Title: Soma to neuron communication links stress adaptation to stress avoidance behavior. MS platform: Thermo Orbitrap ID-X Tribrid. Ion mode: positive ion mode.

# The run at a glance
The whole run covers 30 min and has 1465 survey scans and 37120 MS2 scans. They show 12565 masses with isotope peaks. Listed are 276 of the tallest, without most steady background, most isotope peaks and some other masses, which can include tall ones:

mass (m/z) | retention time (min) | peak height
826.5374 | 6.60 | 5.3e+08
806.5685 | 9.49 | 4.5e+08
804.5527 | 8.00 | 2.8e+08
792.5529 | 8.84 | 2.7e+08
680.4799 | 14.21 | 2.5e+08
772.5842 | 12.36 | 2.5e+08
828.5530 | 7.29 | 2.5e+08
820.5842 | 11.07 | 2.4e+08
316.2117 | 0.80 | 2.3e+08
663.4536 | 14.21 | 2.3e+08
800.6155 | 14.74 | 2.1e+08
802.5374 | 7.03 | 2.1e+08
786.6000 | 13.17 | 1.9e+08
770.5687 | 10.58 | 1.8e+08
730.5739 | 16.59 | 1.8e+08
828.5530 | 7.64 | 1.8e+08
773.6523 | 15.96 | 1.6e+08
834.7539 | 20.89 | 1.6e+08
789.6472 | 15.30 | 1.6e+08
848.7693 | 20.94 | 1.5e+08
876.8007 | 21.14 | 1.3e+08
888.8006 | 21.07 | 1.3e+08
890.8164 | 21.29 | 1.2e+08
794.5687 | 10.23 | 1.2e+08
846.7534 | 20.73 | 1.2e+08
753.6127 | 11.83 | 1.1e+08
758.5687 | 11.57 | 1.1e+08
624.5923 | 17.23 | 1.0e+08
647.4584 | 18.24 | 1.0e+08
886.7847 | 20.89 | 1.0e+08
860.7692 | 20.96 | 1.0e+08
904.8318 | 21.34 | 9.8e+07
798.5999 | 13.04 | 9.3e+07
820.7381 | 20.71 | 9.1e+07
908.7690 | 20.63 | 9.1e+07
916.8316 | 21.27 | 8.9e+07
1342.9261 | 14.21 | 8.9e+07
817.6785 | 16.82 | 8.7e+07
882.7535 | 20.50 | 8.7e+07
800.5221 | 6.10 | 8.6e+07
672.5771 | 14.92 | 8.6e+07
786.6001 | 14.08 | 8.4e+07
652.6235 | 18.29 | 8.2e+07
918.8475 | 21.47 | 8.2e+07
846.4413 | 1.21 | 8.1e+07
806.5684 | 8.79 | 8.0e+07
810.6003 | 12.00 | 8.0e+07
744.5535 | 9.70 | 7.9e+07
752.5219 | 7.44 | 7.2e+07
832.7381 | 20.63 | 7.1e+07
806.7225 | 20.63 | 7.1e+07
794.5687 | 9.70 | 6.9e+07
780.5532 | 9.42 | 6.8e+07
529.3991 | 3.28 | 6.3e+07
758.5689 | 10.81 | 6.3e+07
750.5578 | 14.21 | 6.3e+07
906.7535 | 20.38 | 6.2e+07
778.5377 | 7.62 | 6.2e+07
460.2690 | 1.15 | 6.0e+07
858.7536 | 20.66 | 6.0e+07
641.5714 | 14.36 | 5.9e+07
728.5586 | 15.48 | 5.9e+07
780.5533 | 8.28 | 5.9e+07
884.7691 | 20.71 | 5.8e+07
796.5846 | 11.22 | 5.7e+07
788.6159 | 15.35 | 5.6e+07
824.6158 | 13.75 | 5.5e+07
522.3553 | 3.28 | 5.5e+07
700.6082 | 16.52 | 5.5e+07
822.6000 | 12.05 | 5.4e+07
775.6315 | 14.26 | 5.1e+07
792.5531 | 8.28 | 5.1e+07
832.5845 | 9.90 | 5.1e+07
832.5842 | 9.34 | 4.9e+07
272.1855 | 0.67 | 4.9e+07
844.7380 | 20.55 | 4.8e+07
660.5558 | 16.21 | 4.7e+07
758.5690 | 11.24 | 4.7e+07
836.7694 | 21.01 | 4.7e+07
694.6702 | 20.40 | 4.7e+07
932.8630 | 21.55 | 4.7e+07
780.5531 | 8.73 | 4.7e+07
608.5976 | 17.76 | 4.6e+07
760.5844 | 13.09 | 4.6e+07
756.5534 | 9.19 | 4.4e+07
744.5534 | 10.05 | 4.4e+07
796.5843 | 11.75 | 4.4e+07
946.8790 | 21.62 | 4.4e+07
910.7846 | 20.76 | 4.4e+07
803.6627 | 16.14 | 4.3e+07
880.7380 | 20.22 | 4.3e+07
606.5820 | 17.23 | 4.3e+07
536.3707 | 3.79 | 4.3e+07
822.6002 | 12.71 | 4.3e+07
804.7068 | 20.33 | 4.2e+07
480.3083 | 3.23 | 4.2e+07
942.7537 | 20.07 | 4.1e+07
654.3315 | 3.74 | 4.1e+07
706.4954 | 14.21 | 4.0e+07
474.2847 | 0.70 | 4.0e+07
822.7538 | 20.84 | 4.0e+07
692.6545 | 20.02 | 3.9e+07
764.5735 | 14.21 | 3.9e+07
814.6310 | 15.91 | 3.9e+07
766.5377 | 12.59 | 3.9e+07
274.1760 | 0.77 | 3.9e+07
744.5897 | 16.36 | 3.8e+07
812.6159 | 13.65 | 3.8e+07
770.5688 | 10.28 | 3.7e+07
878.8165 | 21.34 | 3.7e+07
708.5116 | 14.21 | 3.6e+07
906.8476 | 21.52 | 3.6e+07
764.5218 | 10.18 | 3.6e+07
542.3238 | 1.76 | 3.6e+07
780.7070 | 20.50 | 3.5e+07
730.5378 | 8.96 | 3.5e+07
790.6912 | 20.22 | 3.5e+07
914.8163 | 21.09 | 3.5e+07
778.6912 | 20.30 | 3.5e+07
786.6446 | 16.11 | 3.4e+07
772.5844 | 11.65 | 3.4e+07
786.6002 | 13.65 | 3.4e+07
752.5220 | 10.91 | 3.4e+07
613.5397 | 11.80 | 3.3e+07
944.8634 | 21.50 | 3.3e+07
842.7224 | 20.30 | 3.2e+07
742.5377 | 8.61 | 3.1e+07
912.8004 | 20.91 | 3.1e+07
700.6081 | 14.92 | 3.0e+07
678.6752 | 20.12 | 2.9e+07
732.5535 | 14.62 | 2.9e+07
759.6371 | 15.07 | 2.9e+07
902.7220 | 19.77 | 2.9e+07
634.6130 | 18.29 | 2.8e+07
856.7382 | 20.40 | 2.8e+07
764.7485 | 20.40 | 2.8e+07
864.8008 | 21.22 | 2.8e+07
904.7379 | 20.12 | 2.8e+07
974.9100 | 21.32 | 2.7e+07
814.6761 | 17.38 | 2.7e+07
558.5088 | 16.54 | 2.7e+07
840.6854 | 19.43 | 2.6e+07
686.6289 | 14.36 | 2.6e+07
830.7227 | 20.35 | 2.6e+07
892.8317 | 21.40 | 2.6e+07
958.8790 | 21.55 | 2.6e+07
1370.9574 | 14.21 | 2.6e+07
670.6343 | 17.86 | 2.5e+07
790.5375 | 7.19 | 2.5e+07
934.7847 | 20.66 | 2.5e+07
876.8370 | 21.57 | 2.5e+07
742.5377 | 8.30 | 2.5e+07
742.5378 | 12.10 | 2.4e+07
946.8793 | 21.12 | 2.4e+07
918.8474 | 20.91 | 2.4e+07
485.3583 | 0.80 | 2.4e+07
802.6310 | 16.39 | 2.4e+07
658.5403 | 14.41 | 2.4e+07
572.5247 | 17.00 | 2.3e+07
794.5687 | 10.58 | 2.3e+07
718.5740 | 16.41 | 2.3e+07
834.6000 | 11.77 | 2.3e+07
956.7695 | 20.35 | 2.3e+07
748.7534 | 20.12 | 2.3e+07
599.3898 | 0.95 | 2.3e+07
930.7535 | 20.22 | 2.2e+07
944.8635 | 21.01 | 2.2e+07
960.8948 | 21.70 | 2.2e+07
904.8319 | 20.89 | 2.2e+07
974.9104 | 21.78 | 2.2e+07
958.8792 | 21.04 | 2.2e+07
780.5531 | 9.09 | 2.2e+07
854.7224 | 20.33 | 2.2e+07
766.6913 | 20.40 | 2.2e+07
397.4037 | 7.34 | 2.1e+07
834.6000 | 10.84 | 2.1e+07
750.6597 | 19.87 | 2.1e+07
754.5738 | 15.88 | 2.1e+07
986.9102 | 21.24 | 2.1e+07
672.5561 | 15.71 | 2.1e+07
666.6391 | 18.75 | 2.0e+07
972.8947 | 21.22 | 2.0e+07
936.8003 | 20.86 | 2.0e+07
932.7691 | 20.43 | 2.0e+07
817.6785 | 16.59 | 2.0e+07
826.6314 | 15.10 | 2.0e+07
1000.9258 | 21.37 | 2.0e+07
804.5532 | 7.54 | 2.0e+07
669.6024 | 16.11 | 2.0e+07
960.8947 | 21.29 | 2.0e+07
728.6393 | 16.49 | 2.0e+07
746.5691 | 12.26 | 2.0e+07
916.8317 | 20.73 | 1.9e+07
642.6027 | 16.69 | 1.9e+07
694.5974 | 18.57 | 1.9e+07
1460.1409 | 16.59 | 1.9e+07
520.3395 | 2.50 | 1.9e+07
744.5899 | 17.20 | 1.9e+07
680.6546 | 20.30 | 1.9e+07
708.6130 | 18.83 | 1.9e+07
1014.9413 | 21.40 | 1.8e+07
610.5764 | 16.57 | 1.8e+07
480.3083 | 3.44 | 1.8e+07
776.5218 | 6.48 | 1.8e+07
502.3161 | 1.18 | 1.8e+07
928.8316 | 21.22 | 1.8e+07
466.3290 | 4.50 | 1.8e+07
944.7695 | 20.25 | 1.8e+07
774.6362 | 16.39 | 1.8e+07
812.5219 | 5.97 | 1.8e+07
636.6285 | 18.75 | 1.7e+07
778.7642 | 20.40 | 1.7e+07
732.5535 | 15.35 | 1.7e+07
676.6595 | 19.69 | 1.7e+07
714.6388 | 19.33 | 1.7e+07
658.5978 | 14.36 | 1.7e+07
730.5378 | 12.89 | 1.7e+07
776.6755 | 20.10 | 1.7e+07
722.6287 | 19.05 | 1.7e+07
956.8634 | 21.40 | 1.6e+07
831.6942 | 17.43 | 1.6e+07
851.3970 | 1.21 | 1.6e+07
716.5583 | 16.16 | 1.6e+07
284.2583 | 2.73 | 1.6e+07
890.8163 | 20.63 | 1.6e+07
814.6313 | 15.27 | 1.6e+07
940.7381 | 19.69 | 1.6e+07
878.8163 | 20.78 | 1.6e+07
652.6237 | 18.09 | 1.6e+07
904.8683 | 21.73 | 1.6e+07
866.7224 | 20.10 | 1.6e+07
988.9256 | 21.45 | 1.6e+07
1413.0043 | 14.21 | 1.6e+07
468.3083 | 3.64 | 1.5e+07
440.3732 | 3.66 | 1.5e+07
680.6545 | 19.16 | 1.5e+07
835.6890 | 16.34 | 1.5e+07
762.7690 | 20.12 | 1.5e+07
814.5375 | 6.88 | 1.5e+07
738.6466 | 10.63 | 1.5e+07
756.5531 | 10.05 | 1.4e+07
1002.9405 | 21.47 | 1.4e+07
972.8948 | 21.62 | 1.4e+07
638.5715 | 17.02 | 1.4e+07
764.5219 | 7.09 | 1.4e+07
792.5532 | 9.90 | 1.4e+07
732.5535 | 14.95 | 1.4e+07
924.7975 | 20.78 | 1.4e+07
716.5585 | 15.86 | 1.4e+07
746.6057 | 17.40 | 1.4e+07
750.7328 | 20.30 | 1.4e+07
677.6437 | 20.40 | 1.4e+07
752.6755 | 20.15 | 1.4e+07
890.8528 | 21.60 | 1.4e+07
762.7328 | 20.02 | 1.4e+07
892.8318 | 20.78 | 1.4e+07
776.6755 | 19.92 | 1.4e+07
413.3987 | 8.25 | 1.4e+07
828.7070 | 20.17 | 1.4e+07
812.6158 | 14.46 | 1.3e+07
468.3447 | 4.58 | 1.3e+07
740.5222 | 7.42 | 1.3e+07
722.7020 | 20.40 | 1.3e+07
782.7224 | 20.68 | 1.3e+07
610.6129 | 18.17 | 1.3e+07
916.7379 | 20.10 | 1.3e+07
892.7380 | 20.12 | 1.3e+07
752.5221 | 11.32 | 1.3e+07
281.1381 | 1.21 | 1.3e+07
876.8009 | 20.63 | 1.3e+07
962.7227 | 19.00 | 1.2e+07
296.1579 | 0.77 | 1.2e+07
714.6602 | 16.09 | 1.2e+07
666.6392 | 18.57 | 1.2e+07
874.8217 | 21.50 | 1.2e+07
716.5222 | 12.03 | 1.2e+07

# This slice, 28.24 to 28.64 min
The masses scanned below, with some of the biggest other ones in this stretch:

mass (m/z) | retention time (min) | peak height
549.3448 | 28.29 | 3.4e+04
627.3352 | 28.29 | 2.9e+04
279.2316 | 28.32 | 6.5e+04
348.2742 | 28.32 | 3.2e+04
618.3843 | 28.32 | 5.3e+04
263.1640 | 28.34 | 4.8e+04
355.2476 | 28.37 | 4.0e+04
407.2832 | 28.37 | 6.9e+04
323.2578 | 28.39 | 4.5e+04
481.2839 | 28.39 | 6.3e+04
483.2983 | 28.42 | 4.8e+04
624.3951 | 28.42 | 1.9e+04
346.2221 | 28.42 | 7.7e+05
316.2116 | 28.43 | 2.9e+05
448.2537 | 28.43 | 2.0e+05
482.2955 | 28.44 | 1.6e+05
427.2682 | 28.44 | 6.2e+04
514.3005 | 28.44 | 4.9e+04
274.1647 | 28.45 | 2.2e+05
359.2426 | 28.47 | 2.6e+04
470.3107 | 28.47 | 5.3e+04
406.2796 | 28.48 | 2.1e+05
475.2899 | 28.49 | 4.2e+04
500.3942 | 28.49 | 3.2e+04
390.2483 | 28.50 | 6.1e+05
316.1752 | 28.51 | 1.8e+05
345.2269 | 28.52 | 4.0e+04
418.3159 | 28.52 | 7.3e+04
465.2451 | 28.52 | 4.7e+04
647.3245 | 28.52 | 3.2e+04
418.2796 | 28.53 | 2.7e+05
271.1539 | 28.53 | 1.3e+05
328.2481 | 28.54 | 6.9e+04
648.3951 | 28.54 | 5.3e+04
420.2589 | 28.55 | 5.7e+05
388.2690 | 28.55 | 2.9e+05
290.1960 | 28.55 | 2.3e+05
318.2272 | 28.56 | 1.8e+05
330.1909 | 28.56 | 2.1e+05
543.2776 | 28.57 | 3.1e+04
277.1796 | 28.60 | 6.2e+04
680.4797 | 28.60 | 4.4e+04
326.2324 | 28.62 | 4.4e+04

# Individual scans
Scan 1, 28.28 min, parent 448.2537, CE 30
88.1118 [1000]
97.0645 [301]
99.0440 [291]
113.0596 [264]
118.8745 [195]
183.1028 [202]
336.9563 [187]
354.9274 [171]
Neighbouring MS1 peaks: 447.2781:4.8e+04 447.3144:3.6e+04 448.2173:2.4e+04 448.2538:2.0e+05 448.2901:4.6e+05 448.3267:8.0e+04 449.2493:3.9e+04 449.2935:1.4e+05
Ion formula probably C21H38NO9+. Estimated probability 0.57. The spectrum may be mixed.
Fragment ions: 88.1118 C5H14N+ | 97.0645 C6H9O+ | 99.0440 C5H7O2+ | 113.0596 C6H9O2+

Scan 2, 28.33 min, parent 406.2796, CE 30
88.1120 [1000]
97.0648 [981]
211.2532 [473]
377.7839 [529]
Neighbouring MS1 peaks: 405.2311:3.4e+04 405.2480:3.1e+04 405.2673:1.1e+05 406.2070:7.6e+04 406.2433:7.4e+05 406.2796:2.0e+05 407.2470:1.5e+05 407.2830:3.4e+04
Ion formula probably C20H40NO7+. Estimated probability 0.51. The spectrum may be mixed.
Fragment ions: 88.1120 C5H14N+ | 97.0648 C6H9O+

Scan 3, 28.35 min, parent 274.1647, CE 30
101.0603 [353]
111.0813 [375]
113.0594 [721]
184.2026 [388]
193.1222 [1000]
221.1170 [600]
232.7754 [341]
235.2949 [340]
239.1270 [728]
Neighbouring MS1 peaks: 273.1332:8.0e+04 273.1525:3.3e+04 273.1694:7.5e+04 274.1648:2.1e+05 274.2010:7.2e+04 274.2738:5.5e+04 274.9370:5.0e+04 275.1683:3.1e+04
C13H24NO5+; most likely C13H20O5 as [M+NH4]+. No structure assigned. Estimated probability 0.94.
Fragment ions: 101.0603 C5H9O2+ (C8H15NO3 lost) | 113.0594 C6H9O2+ (C7H15NO3 lost) | 193.1222 C12H17O2+ | 221.1170 C13H17O3+ (2 H2O + NH3 lost) | 239.1270 C13H19O4+ (H2O + NH3 lost)

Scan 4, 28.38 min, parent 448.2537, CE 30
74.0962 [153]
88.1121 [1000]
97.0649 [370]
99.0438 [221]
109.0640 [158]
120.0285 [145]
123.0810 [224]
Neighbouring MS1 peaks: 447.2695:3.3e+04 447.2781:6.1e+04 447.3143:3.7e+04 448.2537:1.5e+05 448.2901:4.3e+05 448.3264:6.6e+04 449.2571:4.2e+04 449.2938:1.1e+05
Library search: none. Formula: undetermined. Fragments with one fitting formula: 99.0438 C5H7O2+, 97.0649 C6H9O+, 88.1121 C5H14N+, 74.0962 C4H12N+. The spectrum may be mixed.

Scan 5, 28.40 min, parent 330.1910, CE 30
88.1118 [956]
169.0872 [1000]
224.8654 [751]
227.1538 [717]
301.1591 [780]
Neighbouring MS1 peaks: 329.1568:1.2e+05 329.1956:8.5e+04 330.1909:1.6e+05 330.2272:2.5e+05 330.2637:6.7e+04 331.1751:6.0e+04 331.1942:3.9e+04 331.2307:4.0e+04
Ion formula probably C16H28NO6+. A better scan would help confirm this. The spectrum may be mixed.

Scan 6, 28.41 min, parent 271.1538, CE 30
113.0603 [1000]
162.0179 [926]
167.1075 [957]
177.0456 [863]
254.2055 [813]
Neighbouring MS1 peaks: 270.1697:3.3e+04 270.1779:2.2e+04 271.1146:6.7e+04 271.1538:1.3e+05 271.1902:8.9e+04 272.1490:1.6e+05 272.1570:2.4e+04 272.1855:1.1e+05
Ion formula probably C14H23O5+. A better scan would help confirm this. Some main peaks are unassigned, so the spectrum may be mixed. The spectrum may be mixed.

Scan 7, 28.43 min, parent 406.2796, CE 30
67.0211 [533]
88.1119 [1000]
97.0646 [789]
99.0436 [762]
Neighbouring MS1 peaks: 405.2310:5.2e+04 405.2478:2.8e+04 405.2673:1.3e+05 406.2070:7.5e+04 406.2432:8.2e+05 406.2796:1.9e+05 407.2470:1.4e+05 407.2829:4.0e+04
Ion formula probably C20H40NO7+. A better scan would help confirm this. Estimated probability 0.83. The spectrum may be mixed.
Fragment ions: 88.1119 C5H14N+ | 97.0646 C6H9O+ | 99.0436 C5H7O2+

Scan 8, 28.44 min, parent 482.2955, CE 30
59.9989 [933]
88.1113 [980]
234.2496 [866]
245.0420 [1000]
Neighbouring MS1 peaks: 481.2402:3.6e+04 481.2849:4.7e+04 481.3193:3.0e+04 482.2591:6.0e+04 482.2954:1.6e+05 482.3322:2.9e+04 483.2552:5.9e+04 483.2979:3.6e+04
Ion formula probably C22H44NO10+. This ion alone may not settle the call. Estimated probability 0.56.
Fragment ions: 88.1113 C5H14N+

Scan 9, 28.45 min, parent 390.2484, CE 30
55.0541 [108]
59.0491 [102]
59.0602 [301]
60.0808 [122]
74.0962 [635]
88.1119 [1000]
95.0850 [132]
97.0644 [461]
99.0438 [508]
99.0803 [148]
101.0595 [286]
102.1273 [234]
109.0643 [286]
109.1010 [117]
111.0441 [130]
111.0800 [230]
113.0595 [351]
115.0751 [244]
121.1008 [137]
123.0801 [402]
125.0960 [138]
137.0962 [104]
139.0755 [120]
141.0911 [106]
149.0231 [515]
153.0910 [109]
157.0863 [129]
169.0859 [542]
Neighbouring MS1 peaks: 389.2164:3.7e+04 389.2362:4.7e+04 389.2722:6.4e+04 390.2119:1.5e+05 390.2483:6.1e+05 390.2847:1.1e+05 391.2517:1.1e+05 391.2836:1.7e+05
Ion formula probably C19H36NO7+. A better scan would help confirm this. Estimated probability 0.83.
Fragment ions: 55.0541 C4H7+ | 59.0491 C3H7O+ | 60.0808 C3H10N+ | 74.0962 C4H12N+ | 88.1119 C5H14N+ | 95.0850 C7H11+ | 97.0644 C6H9O+ | 99.0438 C5H7O2+ | 99.0803 C6H11O+ | 101.0595 C5H9O2+ | 102.1273 C6H16N+ | 109.0643 C7H9O+ | 109.1010 C8H13+ | 111.0441 C6H7O2+ | 111.0800 C7H11O+ | 113.0595 C6H9O2+ | 115.0751 C6H11O2+ | 121.1008 C9H13+ | 123.0801 C8H11O+ | 125.0960 C8H13O+ | 137.0962 C9H13O+ | 139.0755 C8H11O2+ | 141.0911 C8H13O2+ | 149.0231 C8H5O3+ | 153.0910 C9H13O2+ | 157.0863 C8H13O3+ | 169.0859 C9H13O3+

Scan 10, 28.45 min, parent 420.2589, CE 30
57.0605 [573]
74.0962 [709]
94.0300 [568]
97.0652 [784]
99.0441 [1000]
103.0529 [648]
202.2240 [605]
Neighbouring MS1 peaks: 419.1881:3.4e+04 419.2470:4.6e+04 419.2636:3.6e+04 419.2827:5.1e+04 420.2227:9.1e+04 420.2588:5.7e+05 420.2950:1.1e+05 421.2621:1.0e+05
Ion formula probably C20H38NO8+. A better scan would help confirm this. Estimated probability 0.71.
Fragment ions: 74.0962 C4H12N+ | 97.0652 C6H9O+ | 99.0441 C5H7O2+

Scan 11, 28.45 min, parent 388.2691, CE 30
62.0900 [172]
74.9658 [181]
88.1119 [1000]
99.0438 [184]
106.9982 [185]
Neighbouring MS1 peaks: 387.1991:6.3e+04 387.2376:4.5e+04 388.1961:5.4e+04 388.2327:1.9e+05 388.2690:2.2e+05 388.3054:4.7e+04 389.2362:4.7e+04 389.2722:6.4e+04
Ion formula probably C20H38NO6+. A better scan would help confirm this. Estimated probability 0.88. The spectrum may be mixed.
Fragment ions: 88.1119 C5H14N+ | 99.0438 C5H7O2+ | 106.9982 C2H3O5+

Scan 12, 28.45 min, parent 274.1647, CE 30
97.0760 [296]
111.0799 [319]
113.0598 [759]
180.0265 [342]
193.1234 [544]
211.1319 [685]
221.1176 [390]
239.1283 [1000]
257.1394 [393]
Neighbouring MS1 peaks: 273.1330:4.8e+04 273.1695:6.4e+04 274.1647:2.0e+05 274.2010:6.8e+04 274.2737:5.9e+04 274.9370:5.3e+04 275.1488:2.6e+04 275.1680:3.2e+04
C13H24NO5+; most likely C13H20O5 as [M+NH4]+. No structure assigned. The spectrum may be mixed.

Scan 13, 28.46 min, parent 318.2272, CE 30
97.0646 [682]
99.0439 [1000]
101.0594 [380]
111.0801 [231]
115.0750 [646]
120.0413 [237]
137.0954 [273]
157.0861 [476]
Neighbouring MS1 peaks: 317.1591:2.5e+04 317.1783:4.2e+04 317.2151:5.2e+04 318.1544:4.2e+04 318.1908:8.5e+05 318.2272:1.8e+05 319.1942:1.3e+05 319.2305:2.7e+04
Ion formula probably C16H32NO5+. Estimated probability 0.83. The spectrum may be mixed.
Fragment ions: 97.0646 C6H9O+ | 99.0439 C5H7O2+ | 101.0594 C5H9O2+ | 111.0801 C7H11O+ | 115.0750 C6H11O2+ | 137.0954 C9H13O+ | 157.0861 C8H13O3+ (C8H19NO2 lost)

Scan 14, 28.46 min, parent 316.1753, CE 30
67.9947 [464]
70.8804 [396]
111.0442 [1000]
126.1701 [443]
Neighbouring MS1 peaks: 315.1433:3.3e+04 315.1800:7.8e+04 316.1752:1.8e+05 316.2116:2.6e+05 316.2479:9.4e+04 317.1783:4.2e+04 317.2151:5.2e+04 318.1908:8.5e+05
Ion formula probably C15H26NO6+. The spectrum may be mixed.

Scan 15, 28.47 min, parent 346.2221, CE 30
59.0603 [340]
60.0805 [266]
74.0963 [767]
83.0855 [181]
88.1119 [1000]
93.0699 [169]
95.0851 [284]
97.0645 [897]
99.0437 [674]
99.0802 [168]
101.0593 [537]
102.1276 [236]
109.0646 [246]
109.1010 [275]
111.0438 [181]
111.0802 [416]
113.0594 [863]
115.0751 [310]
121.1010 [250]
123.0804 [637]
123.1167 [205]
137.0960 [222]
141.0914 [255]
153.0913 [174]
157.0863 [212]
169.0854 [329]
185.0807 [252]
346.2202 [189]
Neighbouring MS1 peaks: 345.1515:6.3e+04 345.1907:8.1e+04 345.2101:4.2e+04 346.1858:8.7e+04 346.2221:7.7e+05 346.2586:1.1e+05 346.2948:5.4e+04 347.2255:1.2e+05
Ion formula probably C17H32NO6+. A better scan would help confirm this. Estimated probability 0.90.
Fragment ions: 60.0805 C3H10N+ | 74.0963 C4H12N+ | 83.0855 C6H11+ | 88.1119 C5H14N+ | 93.0699 C7H9+ | 95.0851 C7H11+ | 97.0645 C6H9O+ | 99.0437 C5H7O2+ | 99.0802 C6H11O+ | 101.0593 C5H9O2+ | 102.1276 C6H16N+ | 109.0646 C7H9O+ | 109.1010 C8H13+ | 111.0438 C6H7O2+ | 111.0802 C7H11O+ | 113.0594 C6H9O2+ | 115.0751 C6H11O2+ | 121.1010 C9H13+ | 123.0804 C8H11O+ | 123.1167 C9H15+ | 137.0960 C9H13O+ | 141.0914 C8H13O2+ | 153.0913 C9H13O2+ (C8H19NO4 lost) | 157.0863 C8H13O3+ (C9H19NO3 lost) | 169.0854 C9H13O3+ (C8H19NO3 lost) | 185.0807 C9H13O4+ (C8H19NO2 lost) | 346.2202 C17H32NO6+ precursor

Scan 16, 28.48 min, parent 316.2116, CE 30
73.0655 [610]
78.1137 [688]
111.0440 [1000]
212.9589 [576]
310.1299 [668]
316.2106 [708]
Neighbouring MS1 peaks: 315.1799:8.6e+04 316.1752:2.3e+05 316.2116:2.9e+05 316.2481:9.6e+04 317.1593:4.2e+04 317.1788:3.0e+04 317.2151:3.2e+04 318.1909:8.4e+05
Ion formula probably C16H30NO5+. The spectrum may be mixed.

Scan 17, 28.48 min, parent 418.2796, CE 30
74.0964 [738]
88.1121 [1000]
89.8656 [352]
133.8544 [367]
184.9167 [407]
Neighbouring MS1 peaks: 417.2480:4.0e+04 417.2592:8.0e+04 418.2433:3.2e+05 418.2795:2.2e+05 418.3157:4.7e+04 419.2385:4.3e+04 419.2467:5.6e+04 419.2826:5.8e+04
Ion formula probably C21H40NO7+. A better scan would help confirm this. Estimated probability 0.88. The spectrum may be mixed.
Fragment ions: 74.0964 C4H12N+ | 88.1121 C5H14N+

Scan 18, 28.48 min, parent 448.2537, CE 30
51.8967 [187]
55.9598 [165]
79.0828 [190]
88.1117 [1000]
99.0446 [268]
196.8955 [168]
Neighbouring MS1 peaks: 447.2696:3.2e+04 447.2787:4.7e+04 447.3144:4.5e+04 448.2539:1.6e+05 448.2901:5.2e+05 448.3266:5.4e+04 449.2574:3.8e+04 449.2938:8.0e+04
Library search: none. Formula: undetermined. Fragments with one fitting formula: 88.1117 C5H14N+. The spectrum may be mixed.

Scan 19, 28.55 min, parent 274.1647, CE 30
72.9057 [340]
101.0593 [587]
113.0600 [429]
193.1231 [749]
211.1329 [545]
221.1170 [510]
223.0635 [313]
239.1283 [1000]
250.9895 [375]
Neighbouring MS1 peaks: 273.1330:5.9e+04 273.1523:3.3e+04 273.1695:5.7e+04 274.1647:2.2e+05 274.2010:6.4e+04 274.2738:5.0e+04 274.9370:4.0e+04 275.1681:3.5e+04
C13H24NO5+; most likely C13H20O5 as [M+NH4]+. No structure assigned.

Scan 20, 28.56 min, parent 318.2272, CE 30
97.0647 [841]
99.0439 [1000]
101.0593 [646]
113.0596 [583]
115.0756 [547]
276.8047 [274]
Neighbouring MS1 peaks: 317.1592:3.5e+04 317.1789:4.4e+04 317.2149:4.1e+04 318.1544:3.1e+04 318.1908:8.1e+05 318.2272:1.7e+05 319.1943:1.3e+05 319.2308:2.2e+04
Ion formula probably C16H32NO5+. Estimated probability 0.83. The spectrum may be mixed.
Fragment ions: 97.0647 C6H9O+ | 99.0439 C5H7O2+ | 101.0593 C5H9O2+ | 113.0596 C6H9O2+ | 115.0756 C6H11O2+

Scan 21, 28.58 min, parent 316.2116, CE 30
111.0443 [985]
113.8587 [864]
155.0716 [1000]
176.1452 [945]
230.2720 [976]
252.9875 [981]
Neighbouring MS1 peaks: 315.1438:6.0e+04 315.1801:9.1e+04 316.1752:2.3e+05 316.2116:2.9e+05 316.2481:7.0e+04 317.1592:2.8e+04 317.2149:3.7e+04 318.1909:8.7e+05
Composition C16H30NO5+; not identified further. A better scan would help confirm this. Some main peaks are unassigned, so the spectrum may be mixed. The spectrum may be mixed.

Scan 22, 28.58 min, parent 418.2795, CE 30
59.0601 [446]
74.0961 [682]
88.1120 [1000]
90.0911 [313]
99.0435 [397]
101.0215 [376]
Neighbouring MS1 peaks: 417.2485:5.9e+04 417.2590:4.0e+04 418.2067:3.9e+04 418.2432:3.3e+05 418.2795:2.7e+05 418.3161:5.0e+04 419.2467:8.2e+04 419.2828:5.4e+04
Ion formula probably C21H40NO7+. A better scan would help confirm this. Estimated probability 0.88. The spectrum may be mixed.
Fragment ions: 74.0961 C4H12N+ | 88.1120 C5H14N+ | 90.0911 C4H12NO+ | 99.0435 C5H7O2+

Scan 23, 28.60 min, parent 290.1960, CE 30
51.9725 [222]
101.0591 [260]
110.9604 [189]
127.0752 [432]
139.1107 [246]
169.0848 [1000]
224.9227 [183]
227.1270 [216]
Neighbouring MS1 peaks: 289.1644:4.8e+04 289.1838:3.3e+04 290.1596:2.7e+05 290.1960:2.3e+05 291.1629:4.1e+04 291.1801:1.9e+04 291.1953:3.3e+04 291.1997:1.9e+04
Ion formula probably C14H28NO5+. Some main peaks are unassigned, so the spectrum may be mixed. The spectrum may be mixed.

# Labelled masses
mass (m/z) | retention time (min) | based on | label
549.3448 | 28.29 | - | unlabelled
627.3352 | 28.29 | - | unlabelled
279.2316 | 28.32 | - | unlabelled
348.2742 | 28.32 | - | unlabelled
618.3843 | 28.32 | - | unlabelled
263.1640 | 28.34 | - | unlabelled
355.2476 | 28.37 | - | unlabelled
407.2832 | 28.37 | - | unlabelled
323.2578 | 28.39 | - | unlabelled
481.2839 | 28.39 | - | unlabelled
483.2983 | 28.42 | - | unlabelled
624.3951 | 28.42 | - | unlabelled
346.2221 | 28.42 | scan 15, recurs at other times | tentatively C17H32NO6+ (perhaps background, or a peak's tail)
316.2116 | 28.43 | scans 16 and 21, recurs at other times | tentatively C16H30NO5+ (the spectrum may be mixed) (perhaps background, or a peak's tail)
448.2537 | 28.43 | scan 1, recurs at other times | tentatively C21H38NO9+ (the spectrum may be mixed) (perhaps background, or a peak's tail)
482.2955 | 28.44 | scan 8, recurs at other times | tentatively C22H44NO10+ (perhaps background, or a peak's tail)
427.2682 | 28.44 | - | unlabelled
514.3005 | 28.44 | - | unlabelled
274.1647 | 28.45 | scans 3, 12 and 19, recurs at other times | probably C13H20O5 [M+NH4]+ (perhaps background, or a peak's tail)
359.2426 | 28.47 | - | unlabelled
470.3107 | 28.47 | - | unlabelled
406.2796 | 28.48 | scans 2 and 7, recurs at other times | tentatively C20H40NO7+ (the spectrum may be mixed) (perhaps background, or a peak's tail)
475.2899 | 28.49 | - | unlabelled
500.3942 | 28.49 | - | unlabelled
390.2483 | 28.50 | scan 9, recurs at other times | tentatively C19H36NO7+ (perhaps background, or a peak's tail)
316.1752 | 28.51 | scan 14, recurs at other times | tentatively C15H26NO6+ (the spectrum may be mixed) (perhaps background, or a peak's tail)
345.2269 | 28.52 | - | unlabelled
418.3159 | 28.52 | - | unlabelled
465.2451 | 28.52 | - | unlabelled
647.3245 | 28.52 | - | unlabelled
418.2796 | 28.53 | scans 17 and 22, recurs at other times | tentatively C21H40NO7+ (the spectrum may be mixed) (perhaps background, or a peak's tail)
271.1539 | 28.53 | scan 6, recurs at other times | tentatively C14H23O5+ (the spectrum may be mixed) (perhaps background, or a peak's tail)
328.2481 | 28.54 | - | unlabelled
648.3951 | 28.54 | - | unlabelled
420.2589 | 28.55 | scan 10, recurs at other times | tentatively C20H38NO8+ (perhaps background, or a peak's tail)
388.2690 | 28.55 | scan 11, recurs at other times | tentatively C20H38NO6+ (the spectrum may be mixed) (perhaps background, or a peak's tail)
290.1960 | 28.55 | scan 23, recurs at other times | tentatively C14H28NO5+ (the spectrum may be mixed) (perhaps background, or a peak's tail)
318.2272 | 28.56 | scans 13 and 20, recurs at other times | tentatively C16H32NO5+ (the spectrum may be mixed) (perhaps background, or a peak's tail)
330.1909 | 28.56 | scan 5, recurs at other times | tentatively C16H28NO6+ (the spectrum may be mixed) (perhaps background, or a peak's tail)
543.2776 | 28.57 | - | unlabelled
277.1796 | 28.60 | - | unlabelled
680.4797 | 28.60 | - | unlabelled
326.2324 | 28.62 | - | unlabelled